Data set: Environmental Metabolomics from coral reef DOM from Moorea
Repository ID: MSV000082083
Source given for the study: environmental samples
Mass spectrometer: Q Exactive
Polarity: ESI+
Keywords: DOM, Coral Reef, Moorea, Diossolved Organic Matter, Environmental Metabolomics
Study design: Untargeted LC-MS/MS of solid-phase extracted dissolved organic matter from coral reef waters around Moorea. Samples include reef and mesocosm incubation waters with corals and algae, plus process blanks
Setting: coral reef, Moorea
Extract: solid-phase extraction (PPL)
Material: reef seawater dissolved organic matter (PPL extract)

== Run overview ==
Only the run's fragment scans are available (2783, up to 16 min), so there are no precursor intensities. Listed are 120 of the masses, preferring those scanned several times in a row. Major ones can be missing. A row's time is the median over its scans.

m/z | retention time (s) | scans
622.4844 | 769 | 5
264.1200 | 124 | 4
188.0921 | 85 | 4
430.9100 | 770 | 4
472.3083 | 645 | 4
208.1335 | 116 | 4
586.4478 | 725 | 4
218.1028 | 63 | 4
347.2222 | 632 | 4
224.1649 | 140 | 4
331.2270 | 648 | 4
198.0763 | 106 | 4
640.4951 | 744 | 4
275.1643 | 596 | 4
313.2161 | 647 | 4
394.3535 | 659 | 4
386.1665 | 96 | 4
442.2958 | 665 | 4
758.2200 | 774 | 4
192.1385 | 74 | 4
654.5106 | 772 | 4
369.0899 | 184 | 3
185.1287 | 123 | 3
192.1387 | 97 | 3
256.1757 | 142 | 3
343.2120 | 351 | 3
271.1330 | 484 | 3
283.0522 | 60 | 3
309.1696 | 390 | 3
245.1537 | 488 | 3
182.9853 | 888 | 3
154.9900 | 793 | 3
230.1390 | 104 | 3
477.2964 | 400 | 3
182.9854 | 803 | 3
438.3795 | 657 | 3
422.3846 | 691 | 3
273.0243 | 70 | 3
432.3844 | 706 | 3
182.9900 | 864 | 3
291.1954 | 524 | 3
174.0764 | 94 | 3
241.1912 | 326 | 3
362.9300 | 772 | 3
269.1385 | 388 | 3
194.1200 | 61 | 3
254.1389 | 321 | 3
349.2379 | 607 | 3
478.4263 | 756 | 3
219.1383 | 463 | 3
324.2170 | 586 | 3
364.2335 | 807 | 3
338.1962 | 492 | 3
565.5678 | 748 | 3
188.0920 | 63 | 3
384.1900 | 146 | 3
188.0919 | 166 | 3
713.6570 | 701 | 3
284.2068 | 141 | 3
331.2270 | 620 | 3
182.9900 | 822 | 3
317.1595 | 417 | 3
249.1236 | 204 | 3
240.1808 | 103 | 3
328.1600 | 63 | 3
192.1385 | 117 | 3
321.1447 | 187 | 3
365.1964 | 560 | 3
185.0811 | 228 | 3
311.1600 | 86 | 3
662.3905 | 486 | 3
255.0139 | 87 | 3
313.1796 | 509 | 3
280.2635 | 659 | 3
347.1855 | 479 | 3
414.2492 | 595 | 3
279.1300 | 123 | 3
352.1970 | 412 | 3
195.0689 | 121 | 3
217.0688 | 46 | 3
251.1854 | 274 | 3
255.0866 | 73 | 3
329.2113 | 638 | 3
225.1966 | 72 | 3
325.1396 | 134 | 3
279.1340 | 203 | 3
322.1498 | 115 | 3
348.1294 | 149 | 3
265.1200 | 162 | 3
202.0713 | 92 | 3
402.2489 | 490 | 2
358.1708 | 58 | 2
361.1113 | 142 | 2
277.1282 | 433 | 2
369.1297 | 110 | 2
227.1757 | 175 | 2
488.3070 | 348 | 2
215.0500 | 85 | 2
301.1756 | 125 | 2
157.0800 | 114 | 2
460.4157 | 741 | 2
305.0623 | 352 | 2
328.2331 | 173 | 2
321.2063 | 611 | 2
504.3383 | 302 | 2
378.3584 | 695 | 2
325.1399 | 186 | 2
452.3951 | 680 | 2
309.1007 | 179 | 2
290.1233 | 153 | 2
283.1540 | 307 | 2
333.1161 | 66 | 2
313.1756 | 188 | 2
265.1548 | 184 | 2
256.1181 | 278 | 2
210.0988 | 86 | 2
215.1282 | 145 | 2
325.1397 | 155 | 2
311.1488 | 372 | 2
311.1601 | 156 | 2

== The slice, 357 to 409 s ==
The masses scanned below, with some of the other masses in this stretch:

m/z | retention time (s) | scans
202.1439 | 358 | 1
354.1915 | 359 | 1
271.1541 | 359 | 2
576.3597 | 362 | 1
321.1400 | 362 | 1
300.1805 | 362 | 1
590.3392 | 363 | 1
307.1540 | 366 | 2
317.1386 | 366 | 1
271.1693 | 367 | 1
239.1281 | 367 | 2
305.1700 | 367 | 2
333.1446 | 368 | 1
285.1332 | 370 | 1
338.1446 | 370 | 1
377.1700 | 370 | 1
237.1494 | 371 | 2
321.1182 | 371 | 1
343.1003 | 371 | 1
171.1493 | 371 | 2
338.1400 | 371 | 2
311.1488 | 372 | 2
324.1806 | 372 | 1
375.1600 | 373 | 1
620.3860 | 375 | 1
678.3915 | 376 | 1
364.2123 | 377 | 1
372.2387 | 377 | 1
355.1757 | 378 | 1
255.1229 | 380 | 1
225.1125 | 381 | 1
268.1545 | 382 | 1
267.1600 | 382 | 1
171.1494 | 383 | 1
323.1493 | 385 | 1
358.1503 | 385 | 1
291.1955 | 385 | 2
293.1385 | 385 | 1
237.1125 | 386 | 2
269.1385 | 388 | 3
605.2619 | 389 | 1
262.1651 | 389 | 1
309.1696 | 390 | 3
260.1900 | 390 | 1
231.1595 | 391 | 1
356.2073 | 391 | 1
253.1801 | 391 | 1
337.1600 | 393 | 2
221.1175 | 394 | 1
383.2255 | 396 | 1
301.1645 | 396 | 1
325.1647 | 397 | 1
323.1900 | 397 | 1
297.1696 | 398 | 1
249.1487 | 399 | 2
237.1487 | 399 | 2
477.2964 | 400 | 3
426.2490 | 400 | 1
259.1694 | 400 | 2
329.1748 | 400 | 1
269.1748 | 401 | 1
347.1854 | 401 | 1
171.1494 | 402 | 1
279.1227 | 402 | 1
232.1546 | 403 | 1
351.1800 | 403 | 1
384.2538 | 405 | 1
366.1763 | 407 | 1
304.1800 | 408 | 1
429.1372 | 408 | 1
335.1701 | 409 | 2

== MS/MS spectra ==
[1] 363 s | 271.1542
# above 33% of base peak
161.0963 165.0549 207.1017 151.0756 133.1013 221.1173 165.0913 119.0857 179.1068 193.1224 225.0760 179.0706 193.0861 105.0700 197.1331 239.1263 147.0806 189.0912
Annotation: C14H23O5+; most likely C14H22O5 as [M+H]+. No structure assigned.
Peak formulas, by exact mass: 221.1173: C13H17O3+ | 207.1017: C12H15O3+ | 193.1224: C12H17O2+ (C2H6O3 lost) | 193.0861: C11H13O3+ | 189.0912: C12H13O2+ | 179.1068: C11H15O2+ (C3H8O3 lost) | 165.0913: C10H13O2+ | 161.0963: C11H13O+ | 151.0756: C9H11O2+ | 147.0806: C10H11O+ | 133.1013: C10H13+ | 119.0857: C9H11+ | 105.0700: C8H9+

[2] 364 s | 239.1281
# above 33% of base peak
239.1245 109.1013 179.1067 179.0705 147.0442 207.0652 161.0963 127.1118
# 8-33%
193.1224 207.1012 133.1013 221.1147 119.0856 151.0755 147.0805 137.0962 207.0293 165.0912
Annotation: Neutral losses: CH4O to 207.1012, CH2O2 to 193.1224, C2H4O2 to 179.1067. Candidate ion formulas, none certain: C13H19O4+ 0.90. Top candidate: [M+H]+ of C13H18O4. If C13H19O4+: assigned product ions: 207.1012 C12H15O3+, 193.1224 C12H17O2+, 179.1067 C11H15O2+, 179.0705 C10H11O3+, 165.0912 C10H13O2+, 161.0963 C11H13O+, 151.0755 C9H11O2+, 147.0805 C10H11O+, 137.0962 C9H13O+, 133.1013 C10H13+, 127.1118 C8H15O+, 119.0856 C9H11+, 109.1013 C8H13+. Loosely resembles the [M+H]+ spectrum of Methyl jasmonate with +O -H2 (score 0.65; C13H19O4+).

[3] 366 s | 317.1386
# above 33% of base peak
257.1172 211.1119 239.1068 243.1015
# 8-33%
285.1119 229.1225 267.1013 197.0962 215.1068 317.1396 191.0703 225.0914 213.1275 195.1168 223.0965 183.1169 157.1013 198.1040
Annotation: Composition C18H21O5+; not identified further.
Peak formulas, by exact mass: 317.1396: precursor | 285.1119: C17H17O4+ (CH4O lost) | 267.1013: C17H15O3+ | 257.1172: C16H17O3+ (C2H4O2 lost) | 243.1015: C15H15O3+ (C3H6O2 lost) | 239.1068: C16H15O2+ (C2H6O3 lost) | 229.1225: C15H17O2+ (C3H4O3 lost) | 225.0914: C15H13O2+ (C3H8O3 lost) | 223.0965: C12H15O4+ (C6H6O lost) | 215.1068: C14H15O2+ | 213.1275: C15H17O+ | 211.1119: C15H15O+ | 198.1040: C14H14O+• | 197.0962: C14H13O+ | 195.1168: C15H15+ | 191.0703: C11H11O3+ | 183.1169: C14H15+ | 157.1013: C12H13+

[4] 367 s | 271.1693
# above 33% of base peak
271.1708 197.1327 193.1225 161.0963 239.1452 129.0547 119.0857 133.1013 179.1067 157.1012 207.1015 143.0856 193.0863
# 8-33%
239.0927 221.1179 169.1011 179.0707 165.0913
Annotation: Tentative composition C18H23O2+.
Peak formulas, by exact mass: 271.1708: precursor | 197.1327: C15H17+ (C3H6O2 lost) | 193.1225: C12H17O2+ (C6H6 lost) | 179.1067: C11H15O2+ (C7H8 lost) | 169.1011: C13H13+ | 165.0913: C10H13O2+ | 161.0963: C11H13O+ | 157.1012: C12H13+ | 143.0856: C11H11+ | 133.1013: C10H13+ | 119.0857: C9H11+

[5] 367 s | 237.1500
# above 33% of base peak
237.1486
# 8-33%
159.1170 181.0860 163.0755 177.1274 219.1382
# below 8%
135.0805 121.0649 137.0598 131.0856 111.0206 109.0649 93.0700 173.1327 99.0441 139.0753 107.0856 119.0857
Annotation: Fragments with one fitting formula: 173.1327 C13H17+, 159.1170 C12H15+, 137.0598 C8H9O2+, 135.0805 C9H11O+, 121.0649 C8H9O+, 119.0857 C9H11+, 109.0649 C7H9O+, 107.0856 C8H11+, 99.0441 C5H7O2+, 93.0700 C7H9+.

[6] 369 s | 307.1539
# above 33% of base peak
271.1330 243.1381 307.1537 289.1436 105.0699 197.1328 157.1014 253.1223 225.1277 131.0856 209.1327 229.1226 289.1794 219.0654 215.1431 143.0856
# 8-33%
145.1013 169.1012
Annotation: Composition C17H23O5+; not identified further.
Peak formulas, by exact mass: 307.1537: precursor | 289.1436: C17H21O4+ (H2O lost) | 271.1330: C17H19O3+ (2 H2O lost) | 253.1223: C17H17O2+ (3 H2O lost) | 243.1381: C16H19O2+ (CH2O2 + H2O lost) | 229.1226: C15H17O2+ (C2H6O3 lost) | 225.1277: C16H17O+ | 219.0654: C12H11O4+ (C5H12O lost) | 215.1431: C15H19O+ (C2H4O4 lost) | 209.1327: C16H17+ | 197.1328: C15H17+ | 169.1012: C13H13+ | 157.1014: C12H13+ | 143.0856: C11H11+ | 105.0699: C8H9+

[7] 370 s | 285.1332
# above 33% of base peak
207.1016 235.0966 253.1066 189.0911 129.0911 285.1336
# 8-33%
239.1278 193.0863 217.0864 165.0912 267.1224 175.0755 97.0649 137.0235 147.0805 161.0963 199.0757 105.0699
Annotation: C14H21O6+; most likely C14H20O6 as [M+H]+. No structure assigned.
Peak formulas, by exact mass: 285.1336: precursor | 267.1224: C14H19O5+ (H2O lost) | 253.1066: C13H17O5+ (CH4O lost) | 239.1278: C13H19O4+ (CH2O2 lost) | 235.0966: C13H15O4+ | 217.0864: C13H13O3+ | 207.1016: C12H15O3+ (C2H6O3 lost) | 199.0757: C13H11O2+ | 193.0863: C11H13O3+ (C3H8O3 lost) | 189.0911: C12H13O2+ | 175.0755: C11H11O2+ | 165.0912: C10H13O2+ | 161.0963: C11H13O+ | 147.0805: C10H11O+ | 137.0235: C7H5O3+ | 129.0911: C7H13O2+ | 105.0699: C8H9+ | 97.0649: C6H9O+

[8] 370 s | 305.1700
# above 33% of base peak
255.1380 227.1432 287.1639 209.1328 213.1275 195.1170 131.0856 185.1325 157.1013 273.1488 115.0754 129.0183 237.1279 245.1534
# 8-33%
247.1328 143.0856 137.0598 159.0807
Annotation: Fragments with one fitting formula: 157.1013 C12H13+, 143.0856 C11H11+, 129.0183 C5H5O4+, 115.0754 C6H11O2+.

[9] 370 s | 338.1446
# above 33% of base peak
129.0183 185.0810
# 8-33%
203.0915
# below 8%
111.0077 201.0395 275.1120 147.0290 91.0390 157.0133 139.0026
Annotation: C13H24NO9+; most likely C13H20O9 as [M+NH4]+. No structure assigned. Class: Carboxylic acids and derivatives.
Chance of each structure for C13H20O9 [M+NH4]+: CCCCOC(=O)CC(O)(CC(=O)OC(C)C(=O)O)C(=O)O (in silico): 10% | CCOC(=O)CC(O)(CC(=O)OCC(=O)OC)C(=O)OCC: 4% | none of these: 86%
Peak formulas, by exact mass: 203.0915: C9H15O5+ | 185.0810: C9H13O4+ | 129.0183: C5H5O4+ | 111.0077: C5H3O3+

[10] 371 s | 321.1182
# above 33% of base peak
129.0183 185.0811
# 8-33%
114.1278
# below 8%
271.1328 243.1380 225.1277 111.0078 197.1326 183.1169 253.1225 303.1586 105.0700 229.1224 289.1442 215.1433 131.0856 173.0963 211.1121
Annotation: Appears at about the same time as scan 9, and together they fit one molecule, C13H20O9, as [M+NH4]+ there and [M+H]+ here. So this ion is probably C13H21O9+.
Peak formulas, by exact mass: 185.0811: C9H13O4+ | 129.0183: C5H5O4+ | 111.0078: C5H3O3+

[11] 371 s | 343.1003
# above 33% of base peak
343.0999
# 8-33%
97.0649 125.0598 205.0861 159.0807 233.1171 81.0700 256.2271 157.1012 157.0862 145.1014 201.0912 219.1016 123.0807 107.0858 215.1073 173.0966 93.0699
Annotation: Comes out with scan 9, and together they fit one molecule, C13H20O9, as [M+NH4]+ there and [M+Na]+ here. So this ion is probably C13H20NaO9+.
Peak formulas, by exact mass: 343.0999: precursor | 205.0861: C12H13O3+ | 173.0966: C12H13O+ | 159.0807: C11H11O+ | 157.1012: C12H13+ | 157.0862: C8H13O3+ | 125.0598: C7H9O2+ | 123.0807: C8H11O+ | 107.0858: C8H11+ | 97.0649: C6H9O+ | 93.0699: C7H9+ | 81.0700: C6H9+

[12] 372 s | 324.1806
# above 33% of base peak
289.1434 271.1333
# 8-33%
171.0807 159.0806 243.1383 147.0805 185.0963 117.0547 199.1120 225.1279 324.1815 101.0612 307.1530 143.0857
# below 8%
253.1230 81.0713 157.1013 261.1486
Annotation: [M+NH4]+ of C17H22O5; best candidate, uncertain: Tenulin, CC1CC2OC(=O)C3(C)C2C(OC3(C)O)C2(C)C(=O)C=CC12.
Chance of each structure for C17H22O5 [M+NH4]+: Tenulin, CC1CC2OC(=O)C3(C)C2C(OC3(C)O)C2(C)C(=O)C=CC12: 66% | CC1CCC2C(=C3CC3)C(=O)OC3OC4(C)CCC1C32OO4: 7% | Manginoid E, CC1CCC2C3(C)CC45CC12OC4(O3)C1(O)COC(C1)C5=O: 6% | none of these: 21%
Peak formulas, by exact mass: 324.1815: precursor | 289.1434: C17H21O4+ (H2O + NH3 lost) | 271.1333: C17H19O3+ (2 H2O + NH3 lost) | 261.1486: C16H21O3+ (CH5NO2 lost) | 253.1230: C17H17O2+ | 243.1383: C16H19O2+ | 225.1279: C16H17O+ | 199.1120: C14H15O+ | 171.0807: C12H11O+ | 159.0806: C11H11O+ | 157.1013: C12H13+ | 147.0805: C10H11O+ | 143.0857: C11H11+ | 117.0547: C5H9O3+

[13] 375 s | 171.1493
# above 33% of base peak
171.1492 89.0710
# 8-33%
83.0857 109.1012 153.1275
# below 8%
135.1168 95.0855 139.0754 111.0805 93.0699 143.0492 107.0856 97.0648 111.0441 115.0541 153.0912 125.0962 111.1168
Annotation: C9H19N2O+; most likely C9H18N2O as [M+H]+. No structure assigned.
Chance of each structure for C9H18N2O [M+H]+: 3-Cyclohexyl-1,1-dimethylurea, CN(C)C(=O)NC1CCCCC1: 14% | 1-Cyclohexyl-3-ethylurea, CCNC(=O)NC1CCCCC1: 5% | none of these: 81%
Peak formulas, by exact mass: 171.1492: precursor | 111.0805: C7H11O+ (C2H8N2 lost) | 109.1012: C8H13+ (CH6N2O lost) | 107.0856: C8H11+ | 97.0648: C6H9O+ (C3H10N2 lost) | 95.0855: C7H11+ (C2H8N2O lost) | 93.0699: C7H9+ | 89.0710: C3H9N2O+ (C6H10 lost) | 83.0857: C6H11+ (C3H8N2O lost)

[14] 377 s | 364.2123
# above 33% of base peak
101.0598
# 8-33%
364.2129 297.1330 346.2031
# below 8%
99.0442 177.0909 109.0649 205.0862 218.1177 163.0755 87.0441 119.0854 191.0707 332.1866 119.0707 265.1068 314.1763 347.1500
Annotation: Tentative composition C20H30NO5+.
Peak formulas, by exact mass: 364.2129: precursor | 101.0598: C5H9O2+ | 99.0442: C5H7O2+

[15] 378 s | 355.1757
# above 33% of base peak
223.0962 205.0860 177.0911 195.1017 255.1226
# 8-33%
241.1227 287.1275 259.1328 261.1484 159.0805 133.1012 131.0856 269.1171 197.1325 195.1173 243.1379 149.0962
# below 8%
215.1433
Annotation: Tentative composition C18H27O7+.
Peak formulas, by exact mass: 287.1275: C17H19O4+ | 269.1171: C17H17O3+ | 261.1484: C16H21O3+ (C2H6O4 lost) | 259.1328: C16H19O3+ | 255.1226: C13H19O5+ | 243.1379: C16H19O2+ | 241.1227: C16H17O2+ | 223.0962: C12H15O4+ | 215.1433: C15H19O+ | 205.0860: C12H13O3+ | 197.1325: C15H17+ | 195.1173: C15H15+ | 195.1017: C11H15O3+ | 177.0911: C11H13O2+ | 159.0805: C11H11O+ | 149.0962: C10H13O+ | 133.1012: C10H13+

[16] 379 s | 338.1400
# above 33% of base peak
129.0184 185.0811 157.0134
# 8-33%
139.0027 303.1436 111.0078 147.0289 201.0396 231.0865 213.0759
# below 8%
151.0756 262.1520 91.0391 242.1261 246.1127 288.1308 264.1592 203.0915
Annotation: Fragments with one fitting formula: 151.0756 C9H11O2+, 147.0289 C5H7O5+, 129.0184 C5H5O4+, 111.0078 C5H3O3+, 91.0391 C3H7O3+.

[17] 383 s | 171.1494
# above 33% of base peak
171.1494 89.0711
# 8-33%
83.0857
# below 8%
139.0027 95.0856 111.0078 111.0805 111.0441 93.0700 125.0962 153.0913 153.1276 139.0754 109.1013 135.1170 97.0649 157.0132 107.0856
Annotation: C9H19N2O+; most likely C9H18N2O as [M+H]+. No structure assigned.
Chance of each structure for C9H18N2O [M+H]+: 3-Cyclohexyl-1,1-dimethylurea, CN(C)C(=O)NC1CCCCC1: 14% | 1-Cyclohexyl-3-ethylurea, CCNC(=O)NC1CCCCC1: 5% | none of these: 81%
Peak formulas, by exact mass: 171.1494: precursor | 111.0805: C7H11O+ (C2H8N2 lost) | 95.0856: C7H11+ (C2H8N2O lost) | 89.0711: C3H9N2O+ (C6H10 lost) | 83.0857: C6H11+ (C3H8N2O lost)

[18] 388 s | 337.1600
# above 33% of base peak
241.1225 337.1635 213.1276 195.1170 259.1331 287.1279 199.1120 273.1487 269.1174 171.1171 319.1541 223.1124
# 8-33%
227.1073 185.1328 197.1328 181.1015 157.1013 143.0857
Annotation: Reads as calcium adduct ion (CaC13H31NO4S+).

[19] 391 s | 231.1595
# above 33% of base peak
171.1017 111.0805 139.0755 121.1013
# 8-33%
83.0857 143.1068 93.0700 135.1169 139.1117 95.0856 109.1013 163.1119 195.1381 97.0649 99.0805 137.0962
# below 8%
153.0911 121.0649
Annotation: C12H23O4+; most likely C12H22O4 as [M+H]+. No structure assigned.
Peak formulas, by exact mass: 195.1381: C12H19O2+ (2 H2O lost) | 171.1017: C9H15O3+ (C3H8O lost) | 163.1119: C11H15O+ | 153.0911: C9H13O2+ | 143.1068: C8H15O2+ (C4H8O2 lost) | 139.1117: C9H15O+ (C3H8O3 lost) | 137.0962: C9H13O+ | 135.1169: C10H15+ | 121.1013: C9H13+ | 121.0649: C8H9O+ | 111.0805: C7H11O+ | 109.1013: C8H13+ | 99.0805: C6H11O+ | 97.0649: C6H9O+ | 95.0856: C7H11+ | 93.0700: C7H9+ | 83.0857: C6H11+

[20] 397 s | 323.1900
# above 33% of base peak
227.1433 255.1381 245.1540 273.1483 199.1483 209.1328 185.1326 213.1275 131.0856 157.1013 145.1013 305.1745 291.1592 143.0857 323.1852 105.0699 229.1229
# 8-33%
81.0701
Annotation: Fragments with one fitting formula: 157.1013 C12H13+, 143.0857 C11H11+, 105.0699 C8H9+, 81.0701 C6H9+.

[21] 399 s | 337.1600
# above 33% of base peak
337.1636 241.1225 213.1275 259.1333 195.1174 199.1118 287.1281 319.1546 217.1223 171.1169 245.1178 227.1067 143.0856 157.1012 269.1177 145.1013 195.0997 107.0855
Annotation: Reads as calcium adduct ion (CaC13H31NO4S+).

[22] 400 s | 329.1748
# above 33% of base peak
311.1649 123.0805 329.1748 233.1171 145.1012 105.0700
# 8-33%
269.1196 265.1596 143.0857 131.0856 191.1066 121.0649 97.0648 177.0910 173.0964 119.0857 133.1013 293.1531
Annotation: Composition C20H25O4+; not identified further.
Peak formulas, by exact mass: 329.1748: precursor | 311.1649: C20H23O3+ (H2O lost) | 293.1531: C20H21O2+ (2 H2O lost) | 265.1596: C19H21O+ (CH2O2 + H2O lost) | 233.1171: C14H17O3+ (C6H8O lost) | 191.1066: C12H15O2+ | 177.0910: C11H13O2+ | 173.0964: C12H13O+ | 143.0857: C11H11+ | 133.1013: C10H13+ | 123.0805: C8H11O+ | 121.0649: C8H9O+ | 119.0857: C9H11+ | 105.0700: C8H9+ | 97.0648: C6H9O+

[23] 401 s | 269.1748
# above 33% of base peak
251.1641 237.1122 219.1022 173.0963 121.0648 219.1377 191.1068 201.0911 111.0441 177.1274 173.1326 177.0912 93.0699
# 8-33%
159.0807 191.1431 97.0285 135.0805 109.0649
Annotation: C15H25O4+; most likely C15H24O4 as [M+H]+. No structure assigned.
Peak formulas, by exact mass: 251.1641: C15H23O3+ (H2O lost) | 219.1377: C14H19O2+ | 191.1431: C13H19O+ (C2H6O3 lost) | 191.1068: C12H15O2+ | 177.1274: C12H17O+ (C3H8O3 lost) | 173.1326: C13H17+ | 173.0963: C12H13O+ | 135.0805: C9H11O+ | 121.0648: C8H9O+ | 111.0441: C6H7O2+ | 109.0649: C7H9O+ | 97.0285: C5H5O2+ | 93.0699: C7H9+

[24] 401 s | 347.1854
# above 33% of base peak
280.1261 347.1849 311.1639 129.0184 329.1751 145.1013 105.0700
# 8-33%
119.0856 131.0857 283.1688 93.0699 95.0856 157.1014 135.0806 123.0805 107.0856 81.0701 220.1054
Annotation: Composition C20H27O5+; not identified further.
Peak formulas, by exact mass: 347.1849: precursor | 329.1751: C20H25O4+ (H2O lost) | 311.1639: C20H23O3+ (2 H2O lost) | 283.1688: C19H23O2+ (CH2O2 + H2O lost) | 157.1014: C12H13+ | 135.0806: C9H11O+ | 129.0184: C5H5O4+ | 123.0805: C8H11O+ | 119.0856: C9H11+ | 107.0856: C8H11+ | 105.0700: C8H9+ | 95.0856: C7H11+ | 93.0699: C7H9+ | 81.0701: C6H9+

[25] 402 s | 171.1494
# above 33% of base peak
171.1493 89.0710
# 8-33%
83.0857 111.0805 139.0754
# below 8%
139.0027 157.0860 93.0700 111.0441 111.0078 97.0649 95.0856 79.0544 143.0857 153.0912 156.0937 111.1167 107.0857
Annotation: C9H19N2O+; most likely C9H18N2O as [M+H]+. No structure assigned.
Chance of each structure for C9H18N2O [M+H]+: 3-Cyclohexyl-1,1-dimethylurea, CN(C)C(=O)NC1CCCCC1: 14% | 1-Cyclohexyl-3-ethylurea, CCNC(=O)NC1CCCCC1: 5% | none of these: 81%
Peak formulas, by exact mass: 171.1493: precursor | 111.0805: C7H11O+ (C2H8N2 lost) | 93.0700: C7H9+ | 89.0710: C3H9N2O+ (C6H10 lost) | 83.0857: C6H11+ (C3H8N2O lost)

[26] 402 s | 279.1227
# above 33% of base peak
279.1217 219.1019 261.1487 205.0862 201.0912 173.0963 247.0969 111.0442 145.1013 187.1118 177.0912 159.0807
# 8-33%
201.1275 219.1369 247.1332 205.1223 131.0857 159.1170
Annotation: Tentative composition C15H19O5+. May be an in-source fragment.
Peak formulas, by exact mass: 279.1217: precursor | 247.0969: C14H15O4+ (CH4O lost) | 219.1019: C13H15O3+ (C2H4O2 lost) | 205.1223: C13H17O2+ (C2H2O3 lost) | 205.0862: C12H13O3+ (C3H6O2 lost) | 201.1275: C14H17O+ (CH2O4 lost) | 201.0912: C13H13O2+ (C2H6O3 lost) | 187.1118: C13H15O+ (C2H4O4 lost) | 177.0912: C11H13O2+ | 173.0963: C12H13O+ | 159.1170: C12H15+ | 159.0807: C11H11O+ | 111.0442: C6H7O2+

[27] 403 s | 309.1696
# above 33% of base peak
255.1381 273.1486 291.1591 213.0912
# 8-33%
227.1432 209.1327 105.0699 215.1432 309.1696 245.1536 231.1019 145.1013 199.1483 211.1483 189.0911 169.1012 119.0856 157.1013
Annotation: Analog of 5,8-Dihydroxy-3,5,8-trimethyl-4a,5,6,7,7a,8,9,9a-octahydroazuleno[6,5-b]furan-2(4H)-one (CC1=C2CC3C(CCC3(C)O)C(C)(O)CC2OC1=O); mass difference +42.0106, +C2H2O. So [M+H]+ of C17H24O5. Treat the relationship as a lead only.
Peak formulas, by exact mass: 309.1696: precursor | 291.1591: C17H23O4+ (H2O lost) | 273.1486: C17H21O3+ (2 H2O lost) | 255.1381: C17H19O2+ (3 H2O lost) | 245.1536: C16H21O2+ (CH2O2 + H2O lost) | 231.1019: C14H15O3+ | 227.1432: C16H19O+ | 213.0912: C14H13O2+ | 189.0911: C12H13O2+ | 157.1013: C12H13+ | 119.0856: C9H11+ | 105.0699: C8H9+

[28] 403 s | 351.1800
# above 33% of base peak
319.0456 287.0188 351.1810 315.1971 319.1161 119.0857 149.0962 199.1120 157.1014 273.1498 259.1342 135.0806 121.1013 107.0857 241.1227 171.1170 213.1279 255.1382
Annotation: Reads as calcium adduct ion (CaC13H31N2O6+).

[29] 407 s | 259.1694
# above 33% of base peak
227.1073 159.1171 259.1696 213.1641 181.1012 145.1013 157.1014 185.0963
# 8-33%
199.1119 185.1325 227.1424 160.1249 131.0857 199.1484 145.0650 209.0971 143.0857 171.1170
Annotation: Composition C17H23O2+; not identified further.
Peak formulas, by exact mass: 259.1696: precursor | 227.1424: C16H19O+ (CH4O lost) | 213.1641: C16H21+ (CH2O2 lost) | 199.1484: C15H19+ (C2H4O2 lost) | 199.1119: C14H15O+ (C3H8O lost) | 185.1325: C14H17+ (C3H6O2 lost) | 185.0963: C13H13O+ (C4H10O lost) | 181.1012: C14H13+ | 171.1170: C13H15+ (C4H8O2 lost) | 160.1249: C12H16+• | 159.1171: C12H15+ | 157.1014: C12H13+ | 145.0650: C10H9O+ | 143.0857: C11H11+

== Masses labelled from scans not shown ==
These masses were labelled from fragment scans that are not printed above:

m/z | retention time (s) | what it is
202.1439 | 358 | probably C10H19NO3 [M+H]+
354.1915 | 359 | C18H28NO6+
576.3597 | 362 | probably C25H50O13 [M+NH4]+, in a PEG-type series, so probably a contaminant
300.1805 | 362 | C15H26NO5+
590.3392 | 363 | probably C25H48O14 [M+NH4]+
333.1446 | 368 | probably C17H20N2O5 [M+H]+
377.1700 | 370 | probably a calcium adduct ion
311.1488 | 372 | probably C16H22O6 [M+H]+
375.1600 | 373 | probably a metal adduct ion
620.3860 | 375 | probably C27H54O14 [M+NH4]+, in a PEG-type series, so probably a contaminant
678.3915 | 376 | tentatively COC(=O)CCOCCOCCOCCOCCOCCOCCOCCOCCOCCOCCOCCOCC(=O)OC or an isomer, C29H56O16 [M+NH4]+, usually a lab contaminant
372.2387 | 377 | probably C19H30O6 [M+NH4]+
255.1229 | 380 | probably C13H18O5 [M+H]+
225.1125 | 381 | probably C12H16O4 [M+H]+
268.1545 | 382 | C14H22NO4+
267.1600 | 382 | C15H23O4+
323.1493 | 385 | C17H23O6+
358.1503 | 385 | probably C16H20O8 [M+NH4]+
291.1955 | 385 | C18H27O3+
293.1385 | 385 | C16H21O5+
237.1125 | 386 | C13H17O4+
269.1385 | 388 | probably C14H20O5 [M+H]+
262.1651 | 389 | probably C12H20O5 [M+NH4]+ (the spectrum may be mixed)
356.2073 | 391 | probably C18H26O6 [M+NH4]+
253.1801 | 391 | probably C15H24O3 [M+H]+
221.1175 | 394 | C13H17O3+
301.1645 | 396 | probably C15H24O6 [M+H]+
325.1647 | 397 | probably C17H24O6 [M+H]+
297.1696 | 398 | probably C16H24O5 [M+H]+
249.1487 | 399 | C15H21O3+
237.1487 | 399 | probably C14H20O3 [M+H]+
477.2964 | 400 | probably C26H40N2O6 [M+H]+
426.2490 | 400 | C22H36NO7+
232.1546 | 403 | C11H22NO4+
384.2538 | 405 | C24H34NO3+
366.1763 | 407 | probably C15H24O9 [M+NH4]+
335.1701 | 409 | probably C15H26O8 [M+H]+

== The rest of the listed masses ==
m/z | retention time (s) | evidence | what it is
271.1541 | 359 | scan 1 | probably C14H22O5 [M+H]+
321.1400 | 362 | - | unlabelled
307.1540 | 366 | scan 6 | C17H23O5+
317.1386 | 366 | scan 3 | C18H21O5+
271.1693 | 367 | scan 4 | tentatively C18H23O2+
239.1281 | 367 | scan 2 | unlabelled
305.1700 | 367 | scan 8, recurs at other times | unlabelled (perhaps background, or a peak's tail)
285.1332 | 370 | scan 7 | probably C14H20O6 [M+H]+
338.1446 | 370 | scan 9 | probably C13H20O9 [M+NH4]+
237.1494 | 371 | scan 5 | unlabelled
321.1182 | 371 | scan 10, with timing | probably [M+H]+ of the molecule that gives 338.1446 (C13H20O9)
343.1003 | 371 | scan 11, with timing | probably [M+Na]+ of the molecule that gives 338.1446 (C13H20O9)
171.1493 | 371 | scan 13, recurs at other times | probably C9H18N2O [M+H]+ (perhaps background, or a peak's tail)
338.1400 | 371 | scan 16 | unlabelled
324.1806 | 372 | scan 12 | tentatively Tenulin, C17H22O5 [M+NH4]+
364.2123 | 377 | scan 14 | tentatively C20H30NO5+
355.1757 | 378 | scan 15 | tentatively C18H27O7+
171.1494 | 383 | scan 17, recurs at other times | probably C9H18N2O [M+H]+ (perhaps background, or a peak's tail)
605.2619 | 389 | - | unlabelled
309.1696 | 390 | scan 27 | probably C17H24O5 [M+H]+
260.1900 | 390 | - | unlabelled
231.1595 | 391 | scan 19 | probably C12H22O4 [M+H]+
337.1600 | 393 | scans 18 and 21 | probably a calcium adduct ion
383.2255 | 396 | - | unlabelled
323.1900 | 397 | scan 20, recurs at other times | unlabelled (perhaps background, or a peak's tail)
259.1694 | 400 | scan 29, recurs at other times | C17H23O2+ (perhaps background, or a peak's tail)
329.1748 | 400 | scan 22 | C20H25O4+
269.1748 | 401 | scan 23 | probably C15H24O4 [M+H]+
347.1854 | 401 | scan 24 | C20H27O5+
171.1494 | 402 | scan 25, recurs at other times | probably C9H18N2O [M+H]+ (perhaps background, or a peak's tail)
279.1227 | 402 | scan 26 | tentatively C15H19O5+
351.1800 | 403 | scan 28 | probably a calcium adduct ion
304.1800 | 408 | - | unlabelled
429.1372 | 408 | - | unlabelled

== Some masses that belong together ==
- At 370 s, 3 masses probably come from one molecule, C13H20O9: 338.1446 [M+NH4]+, 321.1182 [M+H]+ and 343.1003 [M+Na]+.